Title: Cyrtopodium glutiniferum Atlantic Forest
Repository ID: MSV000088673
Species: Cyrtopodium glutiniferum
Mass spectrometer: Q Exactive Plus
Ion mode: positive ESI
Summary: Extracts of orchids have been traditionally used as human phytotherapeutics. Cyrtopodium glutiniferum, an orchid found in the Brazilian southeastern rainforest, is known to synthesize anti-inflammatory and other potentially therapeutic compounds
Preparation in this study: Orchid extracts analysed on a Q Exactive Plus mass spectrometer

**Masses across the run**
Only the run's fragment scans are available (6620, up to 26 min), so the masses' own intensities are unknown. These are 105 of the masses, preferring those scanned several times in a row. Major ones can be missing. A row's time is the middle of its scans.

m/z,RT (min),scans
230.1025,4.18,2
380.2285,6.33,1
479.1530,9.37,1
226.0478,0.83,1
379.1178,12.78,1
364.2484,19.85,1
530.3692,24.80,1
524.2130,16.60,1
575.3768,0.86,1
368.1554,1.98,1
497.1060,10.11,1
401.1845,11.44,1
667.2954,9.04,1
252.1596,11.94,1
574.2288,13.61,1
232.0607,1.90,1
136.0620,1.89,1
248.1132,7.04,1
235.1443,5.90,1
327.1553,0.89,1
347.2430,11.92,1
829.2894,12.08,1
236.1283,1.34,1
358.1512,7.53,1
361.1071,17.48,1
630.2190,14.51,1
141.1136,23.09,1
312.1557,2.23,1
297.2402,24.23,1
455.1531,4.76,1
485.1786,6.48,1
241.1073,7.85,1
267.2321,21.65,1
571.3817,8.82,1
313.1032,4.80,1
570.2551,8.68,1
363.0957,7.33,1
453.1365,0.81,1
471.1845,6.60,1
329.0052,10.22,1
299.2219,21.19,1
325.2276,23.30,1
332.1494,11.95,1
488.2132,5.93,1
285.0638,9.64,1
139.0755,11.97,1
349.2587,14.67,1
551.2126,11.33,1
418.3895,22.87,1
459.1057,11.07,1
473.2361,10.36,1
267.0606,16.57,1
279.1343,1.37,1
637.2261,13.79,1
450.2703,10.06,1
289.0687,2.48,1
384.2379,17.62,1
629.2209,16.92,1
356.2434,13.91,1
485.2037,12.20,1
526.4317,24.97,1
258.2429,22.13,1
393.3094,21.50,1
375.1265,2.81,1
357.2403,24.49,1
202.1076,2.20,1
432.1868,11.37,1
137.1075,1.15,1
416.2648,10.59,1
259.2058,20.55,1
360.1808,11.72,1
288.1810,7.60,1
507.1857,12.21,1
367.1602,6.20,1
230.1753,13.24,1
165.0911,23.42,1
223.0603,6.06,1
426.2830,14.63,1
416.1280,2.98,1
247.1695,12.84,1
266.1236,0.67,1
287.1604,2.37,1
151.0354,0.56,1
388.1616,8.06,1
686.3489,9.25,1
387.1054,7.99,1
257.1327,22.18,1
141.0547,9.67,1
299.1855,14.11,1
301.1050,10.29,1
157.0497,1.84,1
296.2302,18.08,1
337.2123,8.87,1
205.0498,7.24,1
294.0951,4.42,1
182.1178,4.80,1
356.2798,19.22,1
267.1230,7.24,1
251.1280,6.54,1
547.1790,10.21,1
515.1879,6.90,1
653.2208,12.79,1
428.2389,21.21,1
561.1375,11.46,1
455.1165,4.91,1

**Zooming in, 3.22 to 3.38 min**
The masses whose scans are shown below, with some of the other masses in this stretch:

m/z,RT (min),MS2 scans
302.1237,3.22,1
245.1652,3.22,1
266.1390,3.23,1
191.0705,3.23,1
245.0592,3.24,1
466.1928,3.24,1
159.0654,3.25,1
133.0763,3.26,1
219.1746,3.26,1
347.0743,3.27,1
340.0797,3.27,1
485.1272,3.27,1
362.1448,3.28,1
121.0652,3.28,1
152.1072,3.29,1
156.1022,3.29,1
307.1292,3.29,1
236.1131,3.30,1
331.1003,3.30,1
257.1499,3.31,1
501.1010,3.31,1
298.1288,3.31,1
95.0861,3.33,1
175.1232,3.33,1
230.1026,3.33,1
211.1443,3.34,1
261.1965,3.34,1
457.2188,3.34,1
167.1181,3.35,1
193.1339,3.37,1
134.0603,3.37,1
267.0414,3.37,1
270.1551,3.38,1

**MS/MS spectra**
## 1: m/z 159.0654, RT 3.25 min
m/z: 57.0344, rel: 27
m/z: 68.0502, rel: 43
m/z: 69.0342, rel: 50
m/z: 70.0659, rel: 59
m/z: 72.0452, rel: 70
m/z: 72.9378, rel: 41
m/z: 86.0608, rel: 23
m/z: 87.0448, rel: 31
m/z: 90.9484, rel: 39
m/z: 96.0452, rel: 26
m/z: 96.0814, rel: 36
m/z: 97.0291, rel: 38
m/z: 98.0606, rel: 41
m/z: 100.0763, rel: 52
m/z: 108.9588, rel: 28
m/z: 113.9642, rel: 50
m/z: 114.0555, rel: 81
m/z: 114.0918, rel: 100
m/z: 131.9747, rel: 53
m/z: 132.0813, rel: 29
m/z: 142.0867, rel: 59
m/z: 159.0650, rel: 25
Small ions: 114.0555 C5H8NO2+, 98.0606 C5H8NO+, 97.0291 C5H5O2+, 96.0814 C6H10N+, 96.0452 C5H6NO+, 87.0448 C4H7O2+, 86.0608 C4H8NO+, 69.0342 C4H5O+, 68.0502 C4H6N+. No formula scored well. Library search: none.

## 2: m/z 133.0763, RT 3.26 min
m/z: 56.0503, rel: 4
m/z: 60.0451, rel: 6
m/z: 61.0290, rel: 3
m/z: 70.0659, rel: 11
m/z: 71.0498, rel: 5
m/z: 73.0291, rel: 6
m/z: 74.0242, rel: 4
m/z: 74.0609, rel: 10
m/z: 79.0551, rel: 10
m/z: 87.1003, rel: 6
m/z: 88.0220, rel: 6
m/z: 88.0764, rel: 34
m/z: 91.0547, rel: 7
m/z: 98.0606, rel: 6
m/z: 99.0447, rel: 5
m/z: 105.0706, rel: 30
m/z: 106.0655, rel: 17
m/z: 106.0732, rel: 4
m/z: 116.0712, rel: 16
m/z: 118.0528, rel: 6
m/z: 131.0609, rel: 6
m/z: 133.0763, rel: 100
Ion C8H9N2+, likely [M+H]+ of C8H8N2; structure open.

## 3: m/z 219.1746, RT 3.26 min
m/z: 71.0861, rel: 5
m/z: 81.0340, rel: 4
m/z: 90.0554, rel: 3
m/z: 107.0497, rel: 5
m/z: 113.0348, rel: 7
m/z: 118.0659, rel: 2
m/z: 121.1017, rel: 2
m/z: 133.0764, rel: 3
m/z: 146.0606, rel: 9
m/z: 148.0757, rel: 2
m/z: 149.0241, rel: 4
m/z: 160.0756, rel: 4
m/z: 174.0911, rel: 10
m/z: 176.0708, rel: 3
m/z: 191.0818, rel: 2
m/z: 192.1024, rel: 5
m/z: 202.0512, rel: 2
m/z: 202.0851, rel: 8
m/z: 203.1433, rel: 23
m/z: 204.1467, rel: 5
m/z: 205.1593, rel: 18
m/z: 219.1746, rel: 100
Composition C15H23O+; not identified further.

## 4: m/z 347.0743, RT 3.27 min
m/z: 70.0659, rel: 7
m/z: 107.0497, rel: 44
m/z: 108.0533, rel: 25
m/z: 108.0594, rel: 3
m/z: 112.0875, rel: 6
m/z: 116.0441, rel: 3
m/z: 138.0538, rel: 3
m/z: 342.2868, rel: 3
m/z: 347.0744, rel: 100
Small ions: 112.0875 C5H10N3+, 107.0497 C7H7O+. No formula scored well. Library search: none.

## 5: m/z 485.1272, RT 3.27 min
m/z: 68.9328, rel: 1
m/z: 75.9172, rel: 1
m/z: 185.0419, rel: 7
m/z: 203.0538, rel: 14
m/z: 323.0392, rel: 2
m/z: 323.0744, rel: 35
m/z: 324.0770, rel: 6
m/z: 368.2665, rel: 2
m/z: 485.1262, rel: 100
[M+Na]+ of C19H26O13; probably O=C(OCC1OC(OC2(CO)OC(CO)C(O)C2O)C(O)C(O)C1O)c1ccc(O)cc1 or a near isomer. Estimated probability 0.71. Likely class: Organooxygen compounds.
Assigned peaks:
  185.0419 C6H10NaO5+
  203.0538 C6H12NaO6+
  323.0392 C12H12NaO9+
  323.0744 C13H16NaO8+
  485.1262 C19H26NaO13+ precursor
Ranked candidates for C19H26O13 [M+Na]+:
  O=C(OCC1OC(OC2(CO)OC(CO)C(O)C2O)C(O)C(O)C1O)c1ccc(O)cc1 (13%)
  O=C(OCC1OC(OC2(CO)OC(CO)C(O)C2O)C(O)C(O)C1O)c1ccccc1O (4%)
  O=C(OC1C(CO)OC(CO)(OC2OC(CO)C(O)C(O)C2O)C1O)c1ccc(O)cc1 (4%)
  O=C(OC1C(CO)OC(OC2(CO)OC(CO)C(O)C2O)C(O)C1O)c1ccc(O)cc1 (4%)
  O=C(OC1C(OC2(CO)OC(CO)C(O)C2O)OC(CO)C(O)C1O)c1ccc(O)cc1 (3%)
  not listed (72%)

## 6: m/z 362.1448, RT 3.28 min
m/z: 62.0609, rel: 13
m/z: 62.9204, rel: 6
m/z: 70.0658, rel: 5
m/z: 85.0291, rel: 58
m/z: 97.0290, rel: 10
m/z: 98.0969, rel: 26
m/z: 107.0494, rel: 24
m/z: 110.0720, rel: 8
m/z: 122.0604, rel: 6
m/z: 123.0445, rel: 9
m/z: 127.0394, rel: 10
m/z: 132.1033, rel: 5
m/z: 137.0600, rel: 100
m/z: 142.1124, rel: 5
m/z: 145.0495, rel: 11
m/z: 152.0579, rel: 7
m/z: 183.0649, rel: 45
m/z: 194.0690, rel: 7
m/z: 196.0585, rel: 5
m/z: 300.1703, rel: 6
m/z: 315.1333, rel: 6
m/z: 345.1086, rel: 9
Composition C15H24NO9+; not identified further. Estimated probability 0.98.
Assigned peaks:
  85.0291 C4H5O2+
  97.0290 C5H5O2+
  107.0494 C7H7O+
  123.0445 C7H7O2+
  127.0394 C6H7O3+
  137.0600 C8H9O2+
  145.0495 C6H9O4+

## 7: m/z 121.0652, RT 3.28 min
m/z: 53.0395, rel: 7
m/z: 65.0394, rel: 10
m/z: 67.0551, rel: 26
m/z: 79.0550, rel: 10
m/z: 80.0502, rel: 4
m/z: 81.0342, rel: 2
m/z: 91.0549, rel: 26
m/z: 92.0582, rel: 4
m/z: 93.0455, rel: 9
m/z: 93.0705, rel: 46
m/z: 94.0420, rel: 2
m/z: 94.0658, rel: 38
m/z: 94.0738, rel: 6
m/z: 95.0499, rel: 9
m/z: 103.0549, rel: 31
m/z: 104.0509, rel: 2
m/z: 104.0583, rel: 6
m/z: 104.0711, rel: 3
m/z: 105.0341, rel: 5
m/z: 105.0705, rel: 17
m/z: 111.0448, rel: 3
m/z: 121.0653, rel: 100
Composition C8H9O+; not identified further. Estimated probability 1.00.
Assigned peaks:
  53.0395 C4H5+
  65.0394 C5H5+
  67.0551 C5H7+
  79.0550 C6H7+
  91.0549 C7H7+
  93.0705 C7H9+
  95.0499 C6H7O+
  103.0549 C8H7+
  105.0341 C7H5O+
  121.0653 C8H9O+ precursor

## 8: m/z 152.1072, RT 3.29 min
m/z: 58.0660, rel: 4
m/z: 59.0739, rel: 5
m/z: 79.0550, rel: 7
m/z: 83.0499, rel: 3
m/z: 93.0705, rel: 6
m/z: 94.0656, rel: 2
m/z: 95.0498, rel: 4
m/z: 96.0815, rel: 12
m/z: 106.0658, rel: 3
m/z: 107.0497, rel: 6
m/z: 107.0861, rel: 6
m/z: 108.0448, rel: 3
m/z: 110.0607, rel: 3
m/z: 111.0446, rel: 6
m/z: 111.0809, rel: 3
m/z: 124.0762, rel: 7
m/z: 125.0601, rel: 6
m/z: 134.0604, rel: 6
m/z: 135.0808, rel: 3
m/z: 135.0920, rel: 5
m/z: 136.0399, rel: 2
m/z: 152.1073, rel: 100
Composition C9H14NO+; not identified further. Another ion of the same compound would help confirm this. Estimated probability 0.92.
Assigned peaks:
  58.0660 C3H8N+
  79.0550 C6H7+
  83.0499 C5H7O+
  93.0705 C7H9+
  94.0656 C6H8N+
  95.0498 C6H7O+
  96.0815 C6H10N+
  106.0658 C7H8N+
  107.0497 C7H7O+
  107.0861 C8H11+
  108.0448 C6H6NO+
  110.0607 C6H8NO+
  111.0809 C7H11O+
  124.0762 C7H10NO+
  135.0808 C9H11O+
  152.1073 C9H14NO+ precursor

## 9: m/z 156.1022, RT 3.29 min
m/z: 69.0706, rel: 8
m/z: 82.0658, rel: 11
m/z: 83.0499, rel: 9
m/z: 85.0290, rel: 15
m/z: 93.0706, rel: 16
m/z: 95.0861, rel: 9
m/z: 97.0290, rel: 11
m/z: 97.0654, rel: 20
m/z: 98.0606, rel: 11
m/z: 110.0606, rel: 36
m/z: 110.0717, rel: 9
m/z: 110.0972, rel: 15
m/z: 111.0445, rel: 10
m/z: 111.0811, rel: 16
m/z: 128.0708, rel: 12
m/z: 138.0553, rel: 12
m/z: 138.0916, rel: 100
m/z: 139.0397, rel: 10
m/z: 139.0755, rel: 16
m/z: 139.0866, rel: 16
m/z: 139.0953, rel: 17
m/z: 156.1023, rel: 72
Composition C8H14NO2+; not identified further. This scan alone may not settle the call. Estimated probability 0.97.
Assigned peaks:
  69.0706 C5H9+
  82.0658 C5H8N+
  83.0499 C5H7O+
  85.0290 C4H5O2+
  93.0706 C7H9+
  95.0861 C7H11+
  97.0290 C5H5O2+
  97.0654 C6H9O+
  98.0606 C5H8NO+
  110.0606 C6H8NO+
  110.0972 C7H12N+
  111.0445 C6H7O2+
  111.0811 C7H11O+
  128.0708 C6H10NO2+
  138.0916 C8H12NO+
  139.0755 C8H11O2+
  156.1023 C8H14NO2+ precursor

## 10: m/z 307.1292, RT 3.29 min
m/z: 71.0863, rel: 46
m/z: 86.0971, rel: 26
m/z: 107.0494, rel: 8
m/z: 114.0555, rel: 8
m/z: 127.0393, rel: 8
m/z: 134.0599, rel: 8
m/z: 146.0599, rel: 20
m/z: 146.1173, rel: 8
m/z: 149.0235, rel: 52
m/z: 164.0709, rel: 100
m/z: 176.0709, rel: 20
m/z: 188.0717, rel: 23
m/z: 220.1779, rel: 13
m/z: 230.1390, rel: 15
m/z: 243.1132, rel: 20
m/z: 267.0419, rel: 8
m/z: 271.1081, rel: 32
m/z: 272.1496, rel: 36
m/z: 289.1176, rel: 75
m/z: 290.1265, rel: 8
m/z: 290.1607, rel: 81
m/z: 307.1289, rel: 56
Ion formula probably C15H19N2O5+. Another ion of the same compound would help confirm this. Estimated probability 0.62.
Assigned peaks:
  71.0863 C5H11+
  86.0971 C5H12N+
  107.0494 C7H7O+
  114.0555 C5H8NO2+
  127.0393 C6H7O3+
  134.0599 C8H8NO+
  146.0599 C9H8NO+
  149.0235 C8H5O3+
  164.0709 C9H10NO2+
  176.0709 C10H10NO2+
  188.0717 C11H10NO2+
  243.1132 C14H15N2O2+
  271.1081 C15H15N2O3+
  307.1289 C15H19N2O5+ precursor

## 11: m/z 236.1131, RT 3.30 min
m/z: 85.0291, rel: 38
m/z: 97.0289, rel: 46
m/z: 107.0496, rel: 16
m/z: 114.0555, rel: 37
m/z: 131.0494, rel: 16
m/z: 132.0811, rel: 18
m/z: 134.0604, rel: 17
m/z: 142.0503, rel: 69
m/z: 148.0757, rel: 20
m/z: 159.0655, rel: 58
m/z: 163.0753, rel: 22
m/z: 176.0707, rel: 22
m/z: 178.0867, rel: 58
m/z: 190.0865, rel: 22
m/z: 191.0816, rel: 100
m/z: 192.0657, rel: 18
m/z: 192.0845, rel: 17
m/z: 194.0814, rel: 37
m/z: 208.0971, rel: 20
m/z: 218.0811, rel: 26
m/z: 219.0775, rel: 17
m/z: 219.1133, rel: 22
Ion formula probably C9H18NO6+. This spectrum alone may not be enough to confirm it.

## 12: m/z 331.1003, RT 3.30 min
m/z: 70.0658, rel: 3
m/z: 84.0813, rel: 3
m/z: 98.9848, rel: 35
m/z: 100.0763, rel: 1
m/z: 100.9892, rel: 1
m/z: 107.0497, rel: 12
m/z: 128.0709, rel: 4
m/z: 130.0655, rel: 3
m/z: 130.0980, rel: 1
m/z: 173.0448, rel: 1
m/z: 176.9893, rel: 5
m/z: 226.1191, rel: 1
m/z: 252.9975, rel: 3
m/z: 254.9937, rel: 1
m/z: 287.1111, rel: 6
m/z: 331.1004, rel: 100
Losses from the precursor: CO2 to 287.1111. Small ions: 130.0655 C9H8N+, 128.0709 C6H10NO2+, 107.0497 C7H7O+, 84.0813 C5H10N+, 70.0658 C4H8N+. No formula scored well. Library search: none.

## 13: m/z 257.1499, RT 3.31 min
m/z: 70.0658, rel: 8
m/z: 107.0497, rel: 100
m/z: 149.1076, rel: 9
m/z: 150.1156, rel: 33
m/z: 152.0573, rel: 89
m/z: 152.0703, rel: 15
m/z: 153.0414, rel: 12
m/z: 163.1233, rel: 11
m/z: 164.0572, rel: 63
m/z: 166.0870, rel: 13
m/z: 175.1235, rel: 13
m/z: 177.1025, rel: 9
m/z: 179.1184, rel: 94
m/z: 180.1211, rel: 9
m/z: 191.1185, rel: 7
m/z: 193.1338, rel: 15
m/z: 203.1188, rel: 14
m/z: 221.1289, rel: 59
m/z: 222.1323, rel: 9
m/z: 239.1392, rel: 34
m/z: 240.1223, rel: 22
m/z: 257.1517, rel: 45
Ion formula probably C12H21N2O4+. Estimated probability 0.74.
Assigned peaks:
  70.0658 C4H8N+
  107.0497 C7H7O+
  149.1076 C9H13N2+
  150.1156 C9H14N2+•
  152.0703 C8H10NO2+
  163.1233 C10H15N2+
  166.0870 C9H12NO2+
  175.1235 C11H15N2+
  177.1025 C10H13N2O+
  179.1184 C10H15N2O+
  191.1185 C11H15N2O+
  193.1338 C11H17N2O+
  203.1188 C12H15N2O+
  221.1289 C12H17N2O2+
  239.1392 C12H19N2O3+
  257.1517 C12H21N2O4+ precursor

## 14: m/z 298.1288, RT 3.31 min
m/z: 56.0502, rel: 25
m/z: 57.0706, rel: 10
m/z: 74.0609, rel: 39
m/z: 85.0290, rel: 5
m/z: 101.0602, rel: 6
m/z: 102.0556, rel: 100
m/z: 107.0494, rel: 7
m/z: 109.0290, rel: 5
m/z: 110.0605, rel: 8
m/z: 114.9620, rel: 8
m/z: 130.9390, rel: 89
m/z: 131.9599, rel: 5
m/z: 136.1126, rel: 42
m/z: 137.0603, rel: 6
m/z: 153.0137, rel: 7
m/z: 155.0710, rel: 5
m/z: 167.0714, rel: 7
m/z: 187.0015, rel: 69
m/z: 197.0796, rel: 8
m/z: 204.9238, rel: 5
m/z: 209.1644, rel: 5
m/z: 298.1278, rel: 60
Small ions: 167.0714 C9H11O3+, 137.0603 C8H9O2+, 136.1126 C9H14N+, 110.0605 C6H8NO+, 107.0494 C7H7O+, 102.0556 C4H8NO2+, 101.0602 C5H9O2+. No formula scored well. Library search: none.

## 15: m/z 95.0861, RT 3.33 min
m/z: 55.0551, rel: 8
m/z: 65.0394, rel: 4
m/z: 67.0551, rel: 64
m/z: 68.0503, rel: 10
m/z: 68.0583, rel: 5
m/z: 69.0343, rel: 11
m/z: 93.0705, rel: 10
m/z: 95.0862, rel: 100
Losses from the precursor: C2H4 to 67.0551. Small ions: 93.0705 C7H9+. No formula scored well. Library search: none.

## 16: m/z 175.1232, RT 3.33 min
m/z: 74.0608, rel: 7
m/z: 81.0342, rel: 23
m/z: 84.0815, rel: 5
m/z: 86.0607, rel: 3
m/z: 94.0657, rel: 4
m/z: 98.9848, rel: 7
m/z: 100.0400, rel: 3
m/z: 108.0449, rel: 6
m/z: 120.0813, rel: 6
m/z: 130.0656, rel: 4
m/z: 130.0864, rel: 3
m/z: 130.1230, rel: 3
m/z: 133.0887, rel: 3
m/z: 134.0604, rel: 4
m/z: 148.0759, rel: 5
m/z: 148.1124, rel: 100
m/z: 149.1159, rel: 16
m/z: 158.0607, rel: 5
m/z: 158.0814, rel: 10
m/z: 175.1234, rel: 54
Ion C11H15N2+, likely [M+H]+ of C11H14N2; structure open. Estimated probability 0.75.
Assigned peaks:
  84.0815 C5H10N+
  94.0657 C6H8N+
  120.0813 C8H10N+
  130.0656 C9H8N+
  148.1124 C10H14N+
  175.1234 C11H15N2+ precursor

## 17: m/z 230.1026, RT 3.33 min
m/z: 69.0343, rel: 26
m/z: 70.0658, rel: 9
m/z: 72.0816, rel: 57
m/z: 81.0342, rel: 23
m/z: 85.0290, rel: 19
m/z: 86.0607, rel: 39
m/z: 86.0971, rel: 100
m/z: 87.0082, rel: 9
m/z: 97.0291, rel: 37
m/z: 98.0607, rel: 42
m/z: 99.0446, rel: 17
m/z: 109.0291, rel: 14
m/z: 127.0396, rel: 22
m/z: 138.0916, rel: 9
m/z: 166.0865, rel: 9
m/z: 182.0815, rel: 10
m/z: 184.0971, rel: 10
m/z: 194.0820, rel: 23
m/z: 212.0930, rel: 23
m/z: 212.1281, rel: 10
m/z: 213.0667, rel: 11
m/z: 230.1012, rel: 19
[M+H-H2O]+ of C10H17NO6; probably Linamarin, CC(C)(C#N)OC1OC(CO)C(O)C(O)C1O or a near isomer. Estimated probability 0.80.
Assigned peaks:
  69.0343 C4H5O+
  70.0658 C4H8N+
  72.0816 C4H10N+
  81.0342 C5H5O+
  85.0290 C4H5O2+
  86.0607 C4H8NO+
  86.0971 C5H12N+
  87.0082 C3H3O3+
  97.0291 C5H5O2+
  98.0607 C5H8NO+
  99.0446 C5H7O2+
  109.0291 C6H5O2+
  127.0396 C6H7O3+
  138.0916 C8H12NO+
  166.0865 C9H12NO2+
  182.0815 C9H12NO3+
  184.0971 C9H14NO3+
  194.0820 C10H12NO3+
  212.0930 C10H14NO4+
  230.1012 C10H16NO5+ precursor
Ranked candidates:
  Linamarin, CC(C)(C#N)OC1OC(CO)C(O)C(O)C1O as [M+H-H2O]+ (44%)
  O=C(O)CC=CCC(=O)NCCCC(=O)O as [M+H]+ (in silico) (4%)
  not listed (52%)

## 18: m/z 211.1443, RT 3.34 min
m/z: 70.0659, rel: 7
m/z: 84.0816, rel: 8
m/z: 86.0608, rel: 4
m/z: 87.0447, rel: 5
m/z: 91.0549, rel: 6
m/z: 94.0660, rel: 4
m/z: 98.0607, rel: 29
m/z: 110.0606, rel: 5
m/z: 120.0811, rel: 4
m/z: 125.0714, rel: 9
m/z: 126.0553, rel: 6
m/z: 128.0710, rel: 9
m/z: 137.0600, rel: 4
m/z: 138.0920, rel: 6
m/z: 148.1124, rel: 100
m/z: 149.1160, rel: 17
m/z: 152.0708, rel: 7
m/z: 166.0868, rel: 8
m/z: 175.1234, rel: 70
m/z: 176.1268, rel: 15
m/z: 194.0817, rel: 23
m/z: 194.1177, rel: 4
Composition C11H19N2O2+; not identified further. Estimated probability 1.00.
Assigned peaks:
  70.0659 C4H8N+
  84.0816 C5H10N+
  87.0447 C4H7O2+
  91.0549 C7H7+
  98.0607 C5H8NO+
  110.0606 C6H8NO+
  125.0714 C6H9N2O+
  126.0553 C6H8NO2+
  128.0710 C6H10NO2+
  137.0600 C8H9O2+
  138.0920 C8H12NO+
  148.1124 C10H14N+
  152.0708 C8H10NO2+
  166.0868 C9H12NO2+
  175.1234 C11H15N2+
  194.1177 C11H16NO2+

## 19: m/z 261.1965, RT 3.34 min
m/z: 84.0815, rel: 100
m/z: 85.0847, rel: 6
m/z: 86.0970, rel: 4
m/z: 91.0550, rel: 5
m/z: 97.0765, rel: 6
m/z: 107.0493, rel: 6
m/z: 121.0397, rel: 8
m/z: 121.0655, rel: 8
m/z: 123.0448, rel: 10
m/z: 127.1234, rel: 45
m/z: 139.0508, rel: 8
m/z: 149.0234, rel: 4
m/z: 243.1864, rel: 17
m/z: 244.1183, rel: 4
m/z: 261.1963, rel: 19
Ion formula probably C16H25N2O+. Estimated probability 0.87.
Assigned peaks:
  84.0815 C5H10N+
  86.0970 C5H12N+
  91.0550 C7H7+
  97.0765 C5H9N2+
  107.0493 C7H7O+
  121.0397 C6H5N2O+
  121.0655 C8H9O+
  127.1234 C7H15N2+
  243.1864 C16H23N2+
  261.1963 C16H25N2O+ precursor

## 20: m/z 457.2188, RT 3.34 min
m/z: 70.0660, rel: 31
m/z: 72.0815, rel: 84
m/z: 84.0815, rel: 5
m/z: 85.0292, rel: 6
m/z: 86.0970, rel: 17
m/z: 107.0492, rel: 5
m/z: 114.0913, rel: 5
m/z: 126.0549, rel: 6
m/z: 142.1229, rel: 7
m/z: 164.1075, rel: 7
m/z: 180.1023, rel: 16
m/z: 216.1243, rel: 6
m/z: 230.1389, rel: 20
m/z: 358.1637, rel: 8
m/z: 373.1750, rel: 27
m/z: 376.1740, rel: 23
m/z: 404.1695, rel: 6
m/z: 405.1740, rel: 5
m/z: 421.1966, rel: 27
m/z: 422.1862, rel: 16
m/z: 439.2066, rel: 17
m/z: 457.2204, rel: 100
Small ions: 164.1075 C10H14NO+, 142.1229 C8H16NO+, 114.0913 C6H12NO+, 107.0492 C7H7O+, 86.0970 C5H12N+, 85.0292 C4H5O2+, 84.0815 C5H10N+, 72.0815 C4H10N+. Commonly read as 86.0970 (leucine or isoleucine immonium), though other structures fit. No formula scored well. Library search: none.

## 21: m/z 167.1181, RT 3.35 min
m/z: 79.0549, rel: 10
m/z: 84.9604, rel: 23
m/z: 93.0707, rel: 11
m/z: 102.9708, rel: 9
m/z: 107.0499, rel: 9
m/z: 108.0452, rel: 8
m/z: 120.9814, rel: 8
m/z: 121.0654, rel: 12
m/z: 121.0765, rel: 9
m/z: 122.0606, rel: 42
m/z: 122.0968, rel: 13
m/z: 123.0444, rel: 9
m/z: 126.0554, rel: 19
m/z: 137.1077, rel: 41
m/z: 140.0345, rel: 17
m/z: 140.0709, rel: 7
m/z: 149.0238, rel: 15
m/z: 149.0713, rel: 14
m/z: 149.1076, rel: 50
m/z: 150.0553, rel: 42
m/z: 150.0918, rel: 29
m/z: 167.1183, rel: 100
Ion C9H15N2O+, likely [M+H]+ of C9H14N2O; structure open. Estimated probability 0.83.
Assigned peaks:
  79.0549 C6H7+
  93.0707 C7H9+
  107.0499 C7H7O+
  108.0452 C6H6NO+
  121.0654 C8H9O+
  121.0765 C7H9N2+
  122.0606 C7H8NO+
  122.0968 C8H12N+
  137.1077 C8H13N2+
  149.1076 C9H13N2+
  150.0918 C9H12NO+
  167.1183 C9H15N2O+ precursor

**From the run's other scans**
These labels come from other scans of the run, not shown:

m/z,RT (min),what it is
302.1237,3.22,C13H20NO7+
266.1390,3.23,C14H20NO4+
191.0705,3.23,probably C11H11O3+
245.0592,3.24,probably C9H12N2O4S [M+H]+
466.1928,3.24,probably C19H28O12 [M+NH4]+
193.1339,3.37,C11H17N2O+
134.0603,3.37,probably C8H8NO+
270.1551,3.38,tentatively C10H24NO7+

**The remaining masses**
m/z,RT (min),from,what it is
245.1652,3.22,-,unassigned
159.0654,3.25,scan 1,unassigned
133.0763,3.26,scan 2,probably C8H8N2 [M+H]+
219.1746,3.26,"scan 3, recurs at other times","probably C15H23O+ (perhaps background, or a peak's tail)"
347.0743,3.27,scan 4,unassigned
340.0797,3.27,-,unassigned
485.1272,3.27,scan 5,"likely O=C(OCC1OC(OC2(CO)OC(CO)C(O)C2O)C(O)C(O)C1O)c1ccc(O)cc1 or an isomer, C19H26O13 [M+Na]+"
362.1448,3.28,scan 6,C15H24NO9+
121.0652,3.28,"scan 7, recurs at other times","C8H9O+ (perhaps background, or a peak's tail)"
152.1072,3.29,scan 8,probably C9H14NO+
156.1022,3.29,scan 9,probably C8H14NO2+
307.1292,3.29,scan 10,tentatively C15H19N2O5+
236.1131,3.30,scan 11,tentatively C9H18NO6+
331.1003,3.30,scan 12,unassigned
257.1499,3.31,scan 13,tentatively C12H21N2O4+
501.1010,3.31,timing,probably [M+K]+ of the molecule that gives 485.1272 (C19H26O13)
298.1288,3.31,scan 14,unassigned
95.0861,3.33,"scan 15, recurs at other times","unassigned (perhaps background, or a peak's tail)"
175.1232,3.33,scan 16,probably C11H14N2 [M+H]+
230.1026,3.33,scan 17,"likely Linamarin or an isomer, C10H17NO6 [M+H-H2O]+"
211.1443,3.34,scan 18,C11H19N2O2+
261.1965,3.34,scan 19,tentatively C16H25N2O+
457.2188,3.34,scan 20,unassigned
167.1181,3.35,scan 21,probably C9H14N2O [M+H]+
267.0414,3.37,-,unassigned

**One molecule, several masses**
- At 3.27 min, 2 masses probably come from one molecule, likely O=C(OCC1OC(OC2(CO)OC(CO)C(O)C2O)C(O)C(O)C1O)c1ccc(O)cc1 or an isomer (C19H26O13): 485.1272 [M+Na]+ and 501.1010 [M+K]+.